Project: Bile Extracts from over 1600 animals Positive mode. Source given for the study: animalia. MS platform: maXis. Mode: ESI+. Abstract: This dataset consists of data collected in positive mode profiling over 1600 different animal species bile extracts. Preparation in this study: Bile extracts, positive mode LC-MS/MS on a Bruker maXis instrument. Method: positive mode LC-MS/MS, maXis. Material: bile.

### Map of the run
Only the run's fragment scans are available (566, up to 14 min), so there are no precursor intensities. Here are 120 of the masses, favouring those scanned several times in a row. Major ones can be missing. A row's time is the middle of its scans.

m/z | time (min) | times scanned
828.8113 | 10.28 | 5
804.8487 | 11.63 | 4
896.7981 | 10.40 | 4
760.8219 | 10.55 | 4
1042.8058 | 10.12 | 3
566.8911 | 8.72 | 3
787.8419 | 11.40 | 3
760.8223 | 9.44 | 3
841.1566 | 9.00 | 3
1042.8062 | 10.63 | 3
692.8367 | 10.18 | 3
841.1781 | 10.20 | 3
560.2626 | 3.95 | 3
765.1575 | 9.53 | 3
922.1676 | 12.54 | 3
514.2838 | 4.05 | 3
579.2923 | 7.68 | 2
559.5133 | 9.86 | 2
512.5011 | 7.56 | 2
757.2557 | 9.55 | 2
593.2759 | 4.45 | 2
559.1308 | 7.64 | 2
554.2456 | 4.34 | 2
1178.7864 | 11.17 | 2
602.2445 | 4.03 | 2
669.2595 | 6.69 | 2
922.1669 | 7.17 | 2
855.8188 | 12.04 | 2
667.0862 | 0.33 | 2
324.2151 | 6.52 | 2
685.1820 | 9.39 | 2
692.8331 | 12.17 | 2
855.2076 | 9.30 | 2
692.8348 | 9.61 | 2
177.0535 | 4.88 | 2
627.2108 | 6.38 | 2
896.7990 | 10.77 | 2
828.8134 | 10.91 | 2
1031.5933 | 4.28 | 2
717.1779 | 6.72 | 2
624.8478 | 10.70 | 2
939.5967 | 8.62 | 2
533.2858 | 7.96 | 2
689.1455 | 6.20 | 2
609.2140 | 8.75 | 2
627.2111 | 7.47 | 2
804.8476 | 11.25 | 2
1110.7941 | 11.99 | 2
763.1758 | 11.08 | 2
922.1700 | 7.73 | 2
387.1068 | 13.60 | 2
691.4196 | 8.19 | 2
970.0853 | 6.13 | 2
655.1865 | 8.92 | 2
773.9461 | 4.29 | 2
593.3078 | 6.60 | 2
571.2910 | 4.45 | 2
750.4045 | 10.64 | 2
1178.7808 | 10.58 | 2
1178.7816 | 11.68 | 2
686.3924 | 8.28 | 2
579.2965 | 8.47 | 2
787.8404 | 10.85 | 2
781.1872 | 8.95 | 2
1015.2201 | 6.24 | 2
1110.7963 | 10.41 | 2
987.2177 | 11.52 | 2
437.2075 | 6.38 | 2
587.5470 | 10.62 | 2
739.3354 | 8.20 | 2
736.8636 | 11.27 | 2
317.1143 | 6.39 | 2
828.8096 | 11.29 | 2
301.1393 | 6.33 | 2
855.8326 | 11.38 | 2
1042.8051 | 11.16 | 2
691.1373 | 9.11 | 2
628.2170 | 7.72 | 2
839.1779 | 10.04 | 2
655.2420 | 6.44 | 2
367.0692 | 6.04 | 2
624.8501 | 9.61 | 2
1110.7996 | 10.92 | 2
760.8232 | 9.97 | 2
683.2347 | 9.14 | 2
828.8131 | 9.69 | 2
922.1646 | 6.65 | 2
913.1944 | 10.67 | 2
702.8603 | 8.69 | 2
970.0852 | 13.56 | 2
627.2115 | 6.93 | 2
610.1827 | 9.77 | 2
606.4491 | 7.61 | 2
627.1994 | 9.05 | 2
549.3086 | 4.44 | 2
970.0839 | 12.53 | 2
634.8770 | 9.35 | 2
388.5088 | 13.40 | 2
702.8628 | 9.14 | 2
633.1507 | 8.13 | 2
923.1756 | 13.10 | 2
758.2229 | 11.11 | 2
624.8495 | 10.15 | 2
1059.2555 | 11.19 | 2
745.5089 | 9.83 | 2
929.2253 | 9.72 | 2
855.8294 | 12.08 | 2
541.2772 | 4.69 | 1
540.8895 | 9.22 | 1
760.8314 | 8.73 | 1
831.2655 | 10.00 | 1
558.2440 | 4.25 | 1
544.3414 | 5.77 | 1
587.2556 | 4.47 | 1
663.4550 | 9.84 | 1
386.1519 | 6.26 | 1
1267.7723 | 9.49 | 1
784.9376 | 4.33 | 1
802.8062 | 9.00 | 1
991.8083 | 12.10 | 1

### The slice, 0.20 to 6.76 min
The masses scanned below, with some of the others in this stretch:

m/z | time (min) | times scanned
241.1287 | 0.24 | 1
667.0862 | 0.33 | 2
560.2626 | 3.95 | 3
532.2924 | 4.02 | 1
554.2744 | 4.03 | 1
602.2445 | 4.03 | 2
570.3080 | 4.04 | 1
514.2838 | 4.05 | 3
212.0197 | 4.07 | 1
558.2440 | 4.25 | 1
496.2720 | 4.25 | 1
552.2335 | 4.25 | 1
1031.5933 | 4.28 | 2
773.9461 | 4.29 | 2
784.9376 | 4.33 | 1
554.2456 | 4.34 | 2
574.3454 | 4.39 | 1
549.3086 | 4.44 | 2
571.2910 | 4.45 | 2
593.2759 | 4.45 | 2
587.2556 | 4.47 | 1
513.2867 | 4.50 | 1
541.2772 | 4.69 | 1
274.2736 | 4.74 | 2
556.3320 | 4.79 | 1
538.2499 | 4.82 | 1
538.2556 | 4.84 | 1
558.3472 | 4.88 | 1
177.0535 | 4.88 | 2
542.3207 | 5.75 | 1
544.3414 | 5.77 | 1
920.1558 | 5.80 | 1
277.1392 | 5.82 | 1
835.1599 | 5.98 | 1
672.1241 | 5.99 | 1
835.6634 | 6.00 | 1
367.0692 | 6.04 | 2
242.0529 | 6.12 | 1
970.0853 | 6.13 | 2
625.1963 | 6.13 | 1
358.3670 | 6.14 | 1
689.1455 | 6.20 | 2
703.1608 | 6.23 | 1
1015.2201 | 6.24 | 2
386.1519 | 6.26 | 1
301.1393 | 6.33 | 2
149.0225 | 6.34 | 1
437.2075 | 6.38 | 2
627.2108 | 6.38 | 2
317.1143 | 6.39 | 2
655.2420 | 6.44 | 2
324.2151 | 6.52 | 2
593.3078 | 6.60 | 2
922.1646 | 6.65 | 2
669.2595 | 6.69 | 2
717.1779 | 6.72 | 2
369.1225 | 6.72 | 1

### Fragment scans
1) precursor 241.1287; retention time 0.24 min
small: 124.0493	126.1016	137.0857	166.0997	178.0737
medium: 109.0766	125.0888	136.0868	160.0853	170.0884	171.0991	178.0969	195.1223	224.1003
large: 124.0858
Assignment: Ion C10H17N4O3+, likely [M+H]+ of C10H16N4O3; structure open. (p = 0.98).
Peaks:
- 109.0766: C6H9N2+
- 124.0493: C5H6N3O+
- 124.0858: C6H10N3+
- 126.1016: C6H12N3+
- 136.0868: C7H10N3+
- 160.0853: C9H10N3+
- 178.0969: C9H12N3O+ (loss of CH5NO2)
- 195.1223: C9H15N4O+ (loss of CH2O2)
Candidates for C10H16N4O3 [M+H]+, with the chance of each:
- Balenine, Cn1cnc(CC(NC(=O)CCN)C(=O)O)c1: 0.10
- Anserine, Cn1cncc1CC(NC(=O)CCN)C(=O)O: 0.10
- 2-(3-aminopropanoylamino)-3-(4H-imidazol-4-yl)butanoic acid, CC(C1C=NC=N1)C(NC(=O)CCN)C(=O)O: 0.05
- not listed: 0.75

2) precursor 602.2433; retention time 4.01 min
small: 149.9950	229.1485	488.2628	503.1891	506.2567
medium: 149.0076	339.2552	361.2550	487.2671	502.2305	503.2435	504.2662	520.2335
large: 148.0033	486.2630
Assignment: C26H45NO9S2, [M+Na]+: CC(CCC(=O)NCCS(=O)(=O)O)C1CCC2C3CCC4CC(OS(=O)(=O)O)CCC4(C)C3CC(O)C12C or an isomer (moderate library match). Ambiguous: CC(CCC(=O)NCCS(=O)(=O)O)C1CCC2C3C(O)CC4CC(OS(=O)(=O)O)CCC4(C)C3CCC12C fits too.

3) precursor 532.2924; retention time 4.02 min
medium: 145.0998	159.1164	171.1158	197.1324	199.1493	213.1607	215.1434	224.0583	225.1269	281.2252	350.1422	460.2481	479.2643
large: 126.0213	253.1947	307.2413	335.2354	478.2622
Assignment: Level 3: related to the [M+H]+ ion of a known compound, CC(CCC(O)C(C)C(=O)NCCS(=O)(=O)O)C1CCC2C3C(O)CC4CC(O)CCC4(C)C3CC(O)C12C, with -C3H6 (-42.0470 Da). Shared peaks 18, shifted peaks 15. That gives C26H45NO8S ([M+H]+). The scaffold is a hypothesis.
Peaks:
- 126.0213: C2H8NO3S+
- 145.0998: C11H13+
- 159.1164: C12H15+
- 171.1158: C13H15+
- 197.1324: C15H17+
- 225.1269: C16H17O+
- 253.1947: C19H25+
- 281.2252: C21H29+
- 307.2413: C23H31+
- 335.2354: C24H31O+
- 478.2622: C26H40NO5S+ (loss of 3 H2O)

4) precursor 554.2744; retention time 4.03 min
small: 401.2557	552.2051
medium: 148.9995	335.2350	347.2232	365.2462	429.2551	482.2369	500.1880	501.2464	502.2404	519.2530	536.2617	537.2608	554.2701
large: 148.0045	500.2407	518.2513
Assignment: Elutes with scan 3, and the two masses fit one molecule, C26H45NO8S, as [M+H]+ there and [M+Na]+ here. That would make the ion C26H45NNaO8S+.
Peaks:
- 148.0045: C2H7NNaO3S+
- 502.2404: C22H41NNaO8S+ (loss of C4H4)
- 536.2617: C26H43NNaO7S+ (loss of H2O)
- 554.2701: precursor
Candidates for C26H45NO8S [M+Na]+, with the chance of each:
- CC(CC(O)C(=O)NCCS(=O)(=O)O)C1CCC2C3C(O)CC4CC(O)CCC4(C)C3CC(O)C12C: 0.39
- CC(CC(O)C(=O)NCCS(=O)(=O)O)C1CC(O)C2C3C(O)CC4CC(O)CCC4(C)C3CCC12C: 0.05
- not listed: 0.56

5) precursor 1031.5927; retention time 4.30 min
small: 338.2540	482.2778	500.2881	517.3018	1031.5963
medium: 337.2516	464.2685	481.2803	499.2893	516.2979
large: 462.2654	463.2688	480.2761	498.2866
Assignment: Composition C52H91N2O14S2+; not identified further. (p = 1.00) Likely class: Steroids and steroid derivatives.

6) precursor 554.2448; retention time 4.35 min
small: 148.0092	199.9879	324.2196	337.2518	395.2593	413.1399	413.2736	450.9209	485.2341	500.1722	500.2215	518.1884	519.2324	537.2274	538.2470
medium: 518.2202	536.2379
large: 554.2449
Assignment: Ion formula probably C29H36N3O8+. This scan alone may not settle the call. (p = 0.75).
Peaks:
- 337.2518: C24H33O+
- 395.2593: C26H35O3+
- 413.1399: C26H21O5+
- 500.2215: C29H30N3O5+ (loss of 3 H2O)
- 536.2379: C29H34N3O7+ (loss of H2O)
- 537.2274: C29H33N2O8+ (loss of NH3)
- 554.2449: precursor

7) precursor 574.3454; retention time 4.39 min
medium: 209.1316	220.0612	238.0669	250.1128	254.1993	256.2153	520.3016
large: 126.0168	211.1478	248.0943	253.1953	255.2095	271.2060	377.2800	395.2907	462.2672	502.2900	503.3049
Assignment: [M+H]+ of C29H51NO8S; probably CC(CCC(O)C(C)C(=O)NCCS(=O)(=O)O)C1CCC2C3C(O)CC4CC(O)CCC4(C)C3CC(O)C12C or a near isomer. (p = 0.71). Likely class: Steroids and steroid derivatives. This scan alone may not settle the call.
Peaks:
- 209.1316: C16H17+
- 211.1478: C16H19+
- 220.0612: C11H10NO4+
- 248.0943: C10H18NO4S+
- 253.1953: C19H25+
- 255.2095: C19H27+
- 377.2800: C27H37O+
- 395.2907: C27H39O2+
- 462.2672: C26H40NO4S+
- 503.3049: C26H47O7S+ (loss of C3H5NO)
Candidates for C29H51NO8S [M+H]+, with the chance of each:
- CC(CCC(O)C(C)C(=O)NCCS(=O)(=O)O)C1CCC2C3C(O)CC4CC(O)CCC4(C)C3CC(O)C12C: 0.17
- not listed: 0.83

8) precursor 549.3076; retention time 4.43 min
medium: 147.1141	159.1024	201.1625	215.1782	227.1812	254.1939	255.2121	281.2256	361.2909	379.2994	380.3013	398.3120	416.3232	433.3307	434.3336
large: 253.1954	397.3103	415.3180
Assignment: Ion C27H49O9S+, likely [M+H]+ of C27H48O9S; structure open. (p = 0.99). Likely class: Steroids and steroid derivatives.
Peaks:
- 159.1024: C8H15O3+
- 201.1625: C15H21+
- 215.1782: C16H23+
- 253.1954: C19H25+
- 281.2256: C21H29+
- 379.2994: C24H43OS+
- 397.3103: C24H45O2S+
- 433.3307: C24H49O4S+

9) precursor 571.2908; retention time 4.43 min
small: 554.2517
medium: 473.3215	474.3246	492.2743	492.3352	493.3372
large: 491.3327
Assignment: Comes out with scan 8, and together they fit one molecule, C27H48O9S, as [M+H]+ there and [M+Na]+ here. That would make the ion C27H48NaO9S+.
Peaks:
- 473.3215: C27H46NaO5+ (loss of H2O4S)
- 491.3327: C27H48NaO6+ (loss of SO3)

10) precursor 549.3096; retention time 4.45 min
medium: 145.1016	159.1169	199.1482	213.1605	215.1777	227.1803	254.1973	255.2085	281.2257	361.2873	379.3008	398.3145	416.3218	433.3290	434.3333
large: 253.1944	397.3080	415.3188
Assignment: Composition C27H49O9S+; not identified further. This scan alone may not settle the call. Some main peaks are unassigned, so the spectrum may be mixed.

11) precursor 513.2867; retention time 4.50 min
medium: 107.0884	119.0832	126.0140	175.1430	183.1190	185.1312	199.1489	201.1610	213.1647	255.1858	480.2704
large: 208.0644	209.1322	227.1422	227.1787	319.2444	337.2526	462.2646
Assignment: Ion C27H45O7S+, likely [M+H-2H2O]+ of C27H48O9S; structure open. (p = 0.75). Likely class: Steroids and steroid derivatives. This scan alone may not settle the call.
Peaks:
- 183.1190: C11H19S+
- 185.1312: C14H17+
- 199.1489: C15H19+
- 209.1322: C16H17+
- 213.1647: C16H21+
- 227.1422: C16H19O+
- 227.1787: C17H23+
Candidates for C27H48O9S [M+H-2H2O]+, with the chance of each:
- 5beta-scymnol sulfate, CC(CCC(O)C(CO)COS(=O)(=O)O)C1CCC2C3C(O)CC4CC(O)CCC4(C)C3CC(O)C12C: 0.35
- not listed: 0.65

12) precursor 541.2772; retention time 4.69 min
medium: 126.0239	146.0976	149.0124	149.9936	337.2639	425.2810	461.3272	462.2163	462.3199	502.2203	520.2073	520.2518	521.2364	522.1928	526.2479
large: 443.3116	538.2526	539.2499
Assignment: Composition C26H46NaO8S+; not identified further. This scan alone may not settle the call.

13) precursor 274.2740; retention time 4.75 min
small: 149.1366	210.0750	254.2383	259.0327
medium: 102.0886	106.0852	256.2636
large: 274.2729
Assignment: Composition C16H36NO2+; not identified further. This scan alone may not settle the call. (p = 0.94).
Peaks:
- 106.0852: C4H12NO2+
- 256.2636: C16H34NO+ (loss of H2O)
- 274.2729: precursor

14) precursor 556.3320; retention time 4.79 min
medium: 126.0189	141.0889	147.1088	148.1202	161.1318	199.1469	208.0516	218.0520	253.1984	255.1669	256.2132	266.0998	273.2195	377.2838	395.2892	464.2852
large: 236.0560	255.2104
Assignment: Composition C29H50NO7S+; not identified further. This scan alone may not settle the call. (p = 0.95).
Peaks:
- 126.0189: C5H4NO3+
- 161.1318: C12H17+
- 199.1469: C15H19+
- 253.1984: C16H29S+
- 255.2104: C19H27+
- 273.2195: C19H29O+
- 464.2852: C26H42NO4S+ (loss of C3H8O3)

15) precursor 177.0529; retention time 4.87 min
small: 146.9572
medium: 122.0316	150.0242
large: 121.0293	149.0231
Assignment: [M+H-H2O]+ of C10H10O4; best candidate, uncertain: Monoethyl phthalate, CCOC(=O)c1ccccc1C(=O)O. (p = 0.60).
Peaks:
- 121.0293: C7H5O2+ (loss of C3H4O)
- 149.0231: C8H5O3+ (loss of C2H4)
Candidates for C10H10O4 [M+H-H2O]+, with the chance of each:
- Monoethyl phthalate, CCOC(=O)c1ccccc1C(=O)O: 0.60
- not listed: 0.40

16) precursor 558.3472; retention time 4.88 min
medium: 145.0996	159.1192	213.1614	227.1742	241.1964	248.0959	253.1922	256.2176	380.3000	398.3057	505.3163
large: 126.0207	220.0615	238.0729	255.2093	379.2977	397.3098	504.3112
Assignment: Ion C29H52NO7S+, likely [M+H]+ of C29H51NO7S; structure open. (p = 0.85).
Peaks:
- 126.0207: C2H8NO3S+
- 145.0996: C11H13+
- 159.1192: C9H19S+
- 213.1614: C16H21+
- 248.0959: C10H18NO4S+
- 253.1922: C19H25+
- 255.2093: C19H27+
- 379.2977: C27H39O+
- 504.3112: C29H46NO4S+ (loss of 3 H2O)
Candidates for C29H51NO7S [M+H]+, with the chance of each:
- CC(CCC(O)C(C)C1CCC2C3CCC4CC(O)CCC4(C)C3CC(O)C12C)C(=O)NCCS(=O)(=O)O (in silico): 0.06
- CC(CCC(O)C(C)C1CCC2C3C(O)CC4CC(O)CCC4(C)C3CCC12C)C(=O)NCCS(=O)(=O)O (in silico): 0.04
- CC(CCCC(C)C1CCC2C3C(O)CC4CC(O)CCC4(C)C3CC(O)C12C)C(=O)NCCS(=O)(=O)O: 0.03
- not listed: 0.87

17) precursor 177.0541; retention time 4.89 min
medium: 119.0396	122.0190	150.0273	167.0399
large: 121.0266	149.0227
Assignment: Composition C10H9O3+; not identified further. This scan alone may not settle the call. (p = 0.98).
Peaks:
- 149.0227: C8H5O3+ (loss of C2H4)
Candidates for C10H10O4 [M+H-H2O]+, with the chance of each:
- Monoethyl phthalate, CCOC(=O)c1ccccc1C(=O)O: 0.32
- not listed: 0.68

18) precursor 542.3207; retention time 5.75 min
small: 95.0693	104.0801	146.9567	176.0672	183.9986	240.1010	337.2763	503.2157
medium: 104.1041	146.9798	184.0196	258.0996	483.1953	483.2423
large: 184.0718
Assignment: Ion formula probably C26H50NNaO7P+. (p = 0.87).
Peaks:
- 176.0672: C8H11NNaO2+

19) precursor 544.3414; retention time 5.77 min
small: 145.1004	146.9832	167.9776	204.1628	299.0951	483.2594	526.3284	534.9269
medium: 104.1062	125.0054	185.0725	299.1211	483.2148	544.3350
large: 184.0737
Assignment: Probably LPC 20:4, C28H50NO7P, as [M+H]+. (p = 0.86).
Peaks:
- 104.1062: C5H14NO+
- 146.9832: C4H4O4P+
- 526.3284: C28H49NO6P+ (loss of H2O)
- 544.3350: precursor

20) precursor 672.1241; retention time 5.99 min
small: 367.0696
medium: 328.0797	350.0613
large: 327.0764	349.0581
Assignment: Ranked ion formulas (unconfirmed): C30H26NO17+, score 0.12; C24H34NO17S2+, score 0.10.

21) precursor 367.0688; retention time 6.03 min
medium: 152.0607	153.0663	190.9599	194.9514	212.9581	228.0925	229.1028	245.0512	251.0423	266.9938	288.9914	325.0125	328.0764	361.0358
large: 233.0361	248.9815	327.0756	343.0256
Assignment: Likely metal adduct ion. (p = 0.56)

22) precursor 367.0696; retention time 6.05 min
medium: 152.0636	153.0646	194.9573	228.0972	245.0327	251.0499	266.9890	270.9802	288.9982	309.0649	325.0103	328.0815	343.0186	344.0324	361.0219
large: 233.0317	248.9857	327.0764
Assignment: Likely metal adduct ion. (p = 0.56)

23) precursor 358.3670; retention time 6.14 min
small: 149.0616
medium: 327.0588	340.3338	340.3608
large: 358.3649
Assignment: Ion formula probably C22H48NO2+.

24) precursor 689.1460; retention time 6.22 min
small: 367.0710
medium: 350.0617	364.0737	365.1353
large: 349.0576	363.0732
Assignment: Ranked ion formulas (unconfirmed): C33H30NaO15+, score 0.11.

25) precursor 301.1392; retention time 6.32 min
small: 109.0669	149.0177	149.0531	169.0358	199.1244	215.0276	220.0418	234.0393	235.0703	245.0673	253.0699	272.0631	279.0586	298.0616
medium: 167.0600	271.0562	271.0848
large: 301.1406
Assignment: Ion formula probably C16H22NaO4+. This scan alone may not settle the call.

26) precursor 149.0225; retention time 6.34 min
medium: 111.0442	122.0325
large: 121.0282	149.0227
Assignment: Composition C8H5O3+; not identified further. (p = 1.00).
Peaks:
- 121.0282: C7H5O2+ (loss of CO)
- 149.0227: precursor

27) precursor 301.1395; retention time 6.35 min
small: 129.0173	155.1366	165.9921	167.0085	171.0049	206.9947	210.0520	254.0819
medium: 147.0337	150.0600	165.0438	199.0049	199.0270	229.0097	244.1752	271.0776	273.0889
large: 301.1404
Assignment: Ion formula probably C16H22NaO4+. This scan alone may not settle the call.

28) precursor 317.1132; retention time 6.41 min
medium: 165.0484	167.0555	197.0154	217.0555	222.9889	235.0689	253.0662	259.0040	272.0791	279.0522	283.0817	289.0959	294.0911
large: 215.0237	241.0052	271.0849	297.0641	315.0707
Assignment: Ion formula probably C16H22KO4+. This ion alone may not settle the call. Some main peaks are unassigned, so the spectrum may be mixed.

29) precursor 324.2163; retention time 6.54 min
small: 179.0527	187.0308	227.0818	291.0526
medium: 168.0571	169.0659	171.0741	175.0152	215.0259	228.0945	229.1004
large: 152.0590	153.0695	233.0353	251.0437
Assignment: Ion formula probably C18H30NO4+. This ion alone may not settle the call. Some main peaks are unassigned, so the spectrum may be mixed.

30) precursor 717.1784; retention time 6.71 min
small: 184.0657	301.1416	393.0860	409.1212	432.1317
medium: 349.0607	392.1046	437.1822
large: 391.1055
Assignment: Ranked ion formulas (unconfirmed): C29H37N2O17S+, score 0.25.

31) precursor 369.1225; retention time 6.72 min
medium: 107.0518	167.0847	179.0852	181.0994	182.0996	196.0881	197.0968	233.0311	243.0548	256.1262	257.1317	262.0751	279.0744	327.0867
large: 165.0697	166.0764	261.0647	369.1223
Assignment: Ion C21H22O4P+, likely [M+H]+ of C21H21O4P; structure open. (p = 0.96). Likely class: Organic phosphoric acids and derivatives.
Peaks:
- 165.0697: C13H9+
- 167.0847: C13H11+
- 179.0852: C14H11+
- 197.0968: C14H13O+
- 261.0647: C14H14O3P+
- 369.1223: precursor
Candidates for C21H21O4P [M+H]+, with the chance of each:
- Tri-o-tolyl phosphate, Cc1ccccc1OP(=O)(Oc1ccccc1C)Oc1ccccc1C: 0.21
- Tris(4-methylphenyl) phosphate, Cc1ccc(OP(=O)(Oc2ccc(C)cc2)Oc2ccc(C)cc2)cc1: 0.15
- Tri-m-Tolyl Phosphate, Cc1cccc(OP(=O)(Oc2cccc(C)c2)Oc2cccc(C)c2)c1: 0.11
- Cc1ccc(OP(=O)(Oc2cccc(C)c2)Oc2cccc(C)c2)cc1: 0.03
- not listed: 0.50

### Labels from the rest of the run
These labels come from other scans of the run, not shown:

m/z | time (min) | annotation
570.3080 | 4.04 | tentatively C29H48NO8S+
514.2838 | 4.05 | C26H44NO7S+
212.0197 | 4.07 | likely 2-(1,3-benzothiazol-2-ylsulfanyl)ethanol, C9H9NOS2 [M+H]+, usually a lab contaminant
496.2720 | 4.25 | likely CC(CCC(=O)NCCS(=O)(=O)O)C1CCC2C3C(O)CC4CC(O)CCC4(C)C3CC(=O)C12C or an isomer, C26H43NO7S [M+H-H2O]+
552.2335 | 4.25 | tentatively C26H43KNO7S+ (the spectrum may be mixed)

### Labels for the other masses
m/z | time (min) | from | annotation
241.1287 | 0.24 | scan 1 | probably C10H16N4O3 [M+H]+
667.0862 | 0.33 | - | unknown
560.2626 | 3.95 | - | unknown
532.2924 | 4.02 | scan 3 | probably C26H45NO8S [M+H]+
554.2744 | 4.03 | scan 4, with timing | probably [M+Na]+ of the molecule that gives 532.2924 (C26H45NO8S)
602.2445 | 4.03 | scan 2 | tentatively CC(CCC(=O)NCCS(=O)(=O)O)C1CCC2C3CCC4CC(OS(=O)(=O)O)CCC4(C)C3CC(O)C12C or an isomer, C26H45NO9S2 [M+Na]+
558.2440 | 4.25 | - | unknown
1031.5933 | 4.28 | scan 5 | C52H91N2O14S2+
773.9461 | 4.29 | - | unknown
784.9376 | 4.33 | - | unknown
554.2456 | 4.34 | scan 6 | tentatively C29H36N3O8+
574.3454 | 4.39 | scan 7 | likely CC(CCC(O)C(C)C(=O)NCCS(=O)(=O)O)C1CCC2C3C(O)CC4CC(O)CCC4(C)C3CC(O)C12C or an isomer, C29H51NO8S [M+H]+
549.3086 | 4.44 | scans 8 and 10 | probably C27H48O9S [M+H]+
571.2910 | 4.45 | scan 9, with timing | probably [M+Na]+ of the molecule that gives 549.3086 (C27H48O9S)
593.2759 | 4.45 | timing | probably [M+2Na-H]+ of the molecule that gives 549.3086 (C27H48O9S)
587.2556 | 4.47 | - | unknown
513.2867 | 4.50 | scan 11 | probably C27H48O9S [M+H-2H2O]+
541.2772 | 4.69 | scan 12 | probably C26H46NaO8S+
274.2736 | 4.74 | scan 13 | probably C16H36NO2+
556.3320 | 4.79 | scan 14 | probably C29H50NO7S+
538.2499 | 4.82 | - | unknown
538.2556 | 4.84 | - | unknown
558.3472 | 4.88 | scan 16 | probably C29H51NO7S [M+H]+
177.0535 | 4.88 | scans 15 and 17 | tentatively Monoethyl phthalate, C10H10O4 [M+H-H2O]+, usually a lab contaminant
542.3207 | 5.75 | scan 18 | tentatively C26H50NNaO7P+
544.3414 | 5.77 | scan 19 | likely LPC 20:4, C28H50NO7P [M+H]+
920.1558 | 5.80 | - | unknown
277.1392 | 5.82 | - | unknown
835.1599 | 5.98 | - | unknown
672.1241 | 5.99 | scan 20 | unknown
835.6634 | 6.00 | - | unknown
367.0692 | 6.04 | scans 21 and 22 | probably a metal adduct ion
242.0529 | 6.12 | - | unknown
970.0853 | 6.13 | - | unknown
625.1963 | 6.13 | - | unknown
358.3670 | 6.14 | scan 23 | tentatively C22H48NO2+
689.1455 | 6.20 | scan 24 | unknown
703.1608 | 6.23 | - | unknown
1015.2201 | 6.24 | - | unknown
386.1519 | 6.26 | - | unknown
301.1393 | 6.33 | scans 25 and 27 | tentatively C16H22NaO4+
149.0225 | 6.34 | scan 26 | C8H5O3+
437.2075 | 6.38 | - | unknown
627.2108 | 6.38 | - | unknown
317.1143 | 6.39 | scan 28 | tentatively C16H22KO4+ (the spectrum may be mixed)
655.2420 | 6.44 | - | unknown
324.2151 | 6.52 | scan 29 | tentatively C18H30NO4+ (the spectrum may be mixed)
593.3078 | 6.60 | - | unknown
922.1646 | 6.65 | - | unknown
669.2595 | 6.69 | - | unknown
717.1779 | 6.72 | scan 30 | unknown
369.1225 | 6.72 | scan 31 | probably C21H21O4P [M+H]+

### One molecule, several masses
- At 4.02 min, 2 masses probably come from one molecule, C26H45NO8S: 532.2924 [M+H]+ and 554.2744 [M+Na]+.
- At 4.44 min, 3 masses probably come from one molecule, C27H48O9S: 549.3086 [M+H]+, 571.2910 [M+Na]+ and 593.2759 [M+2Na-H]+.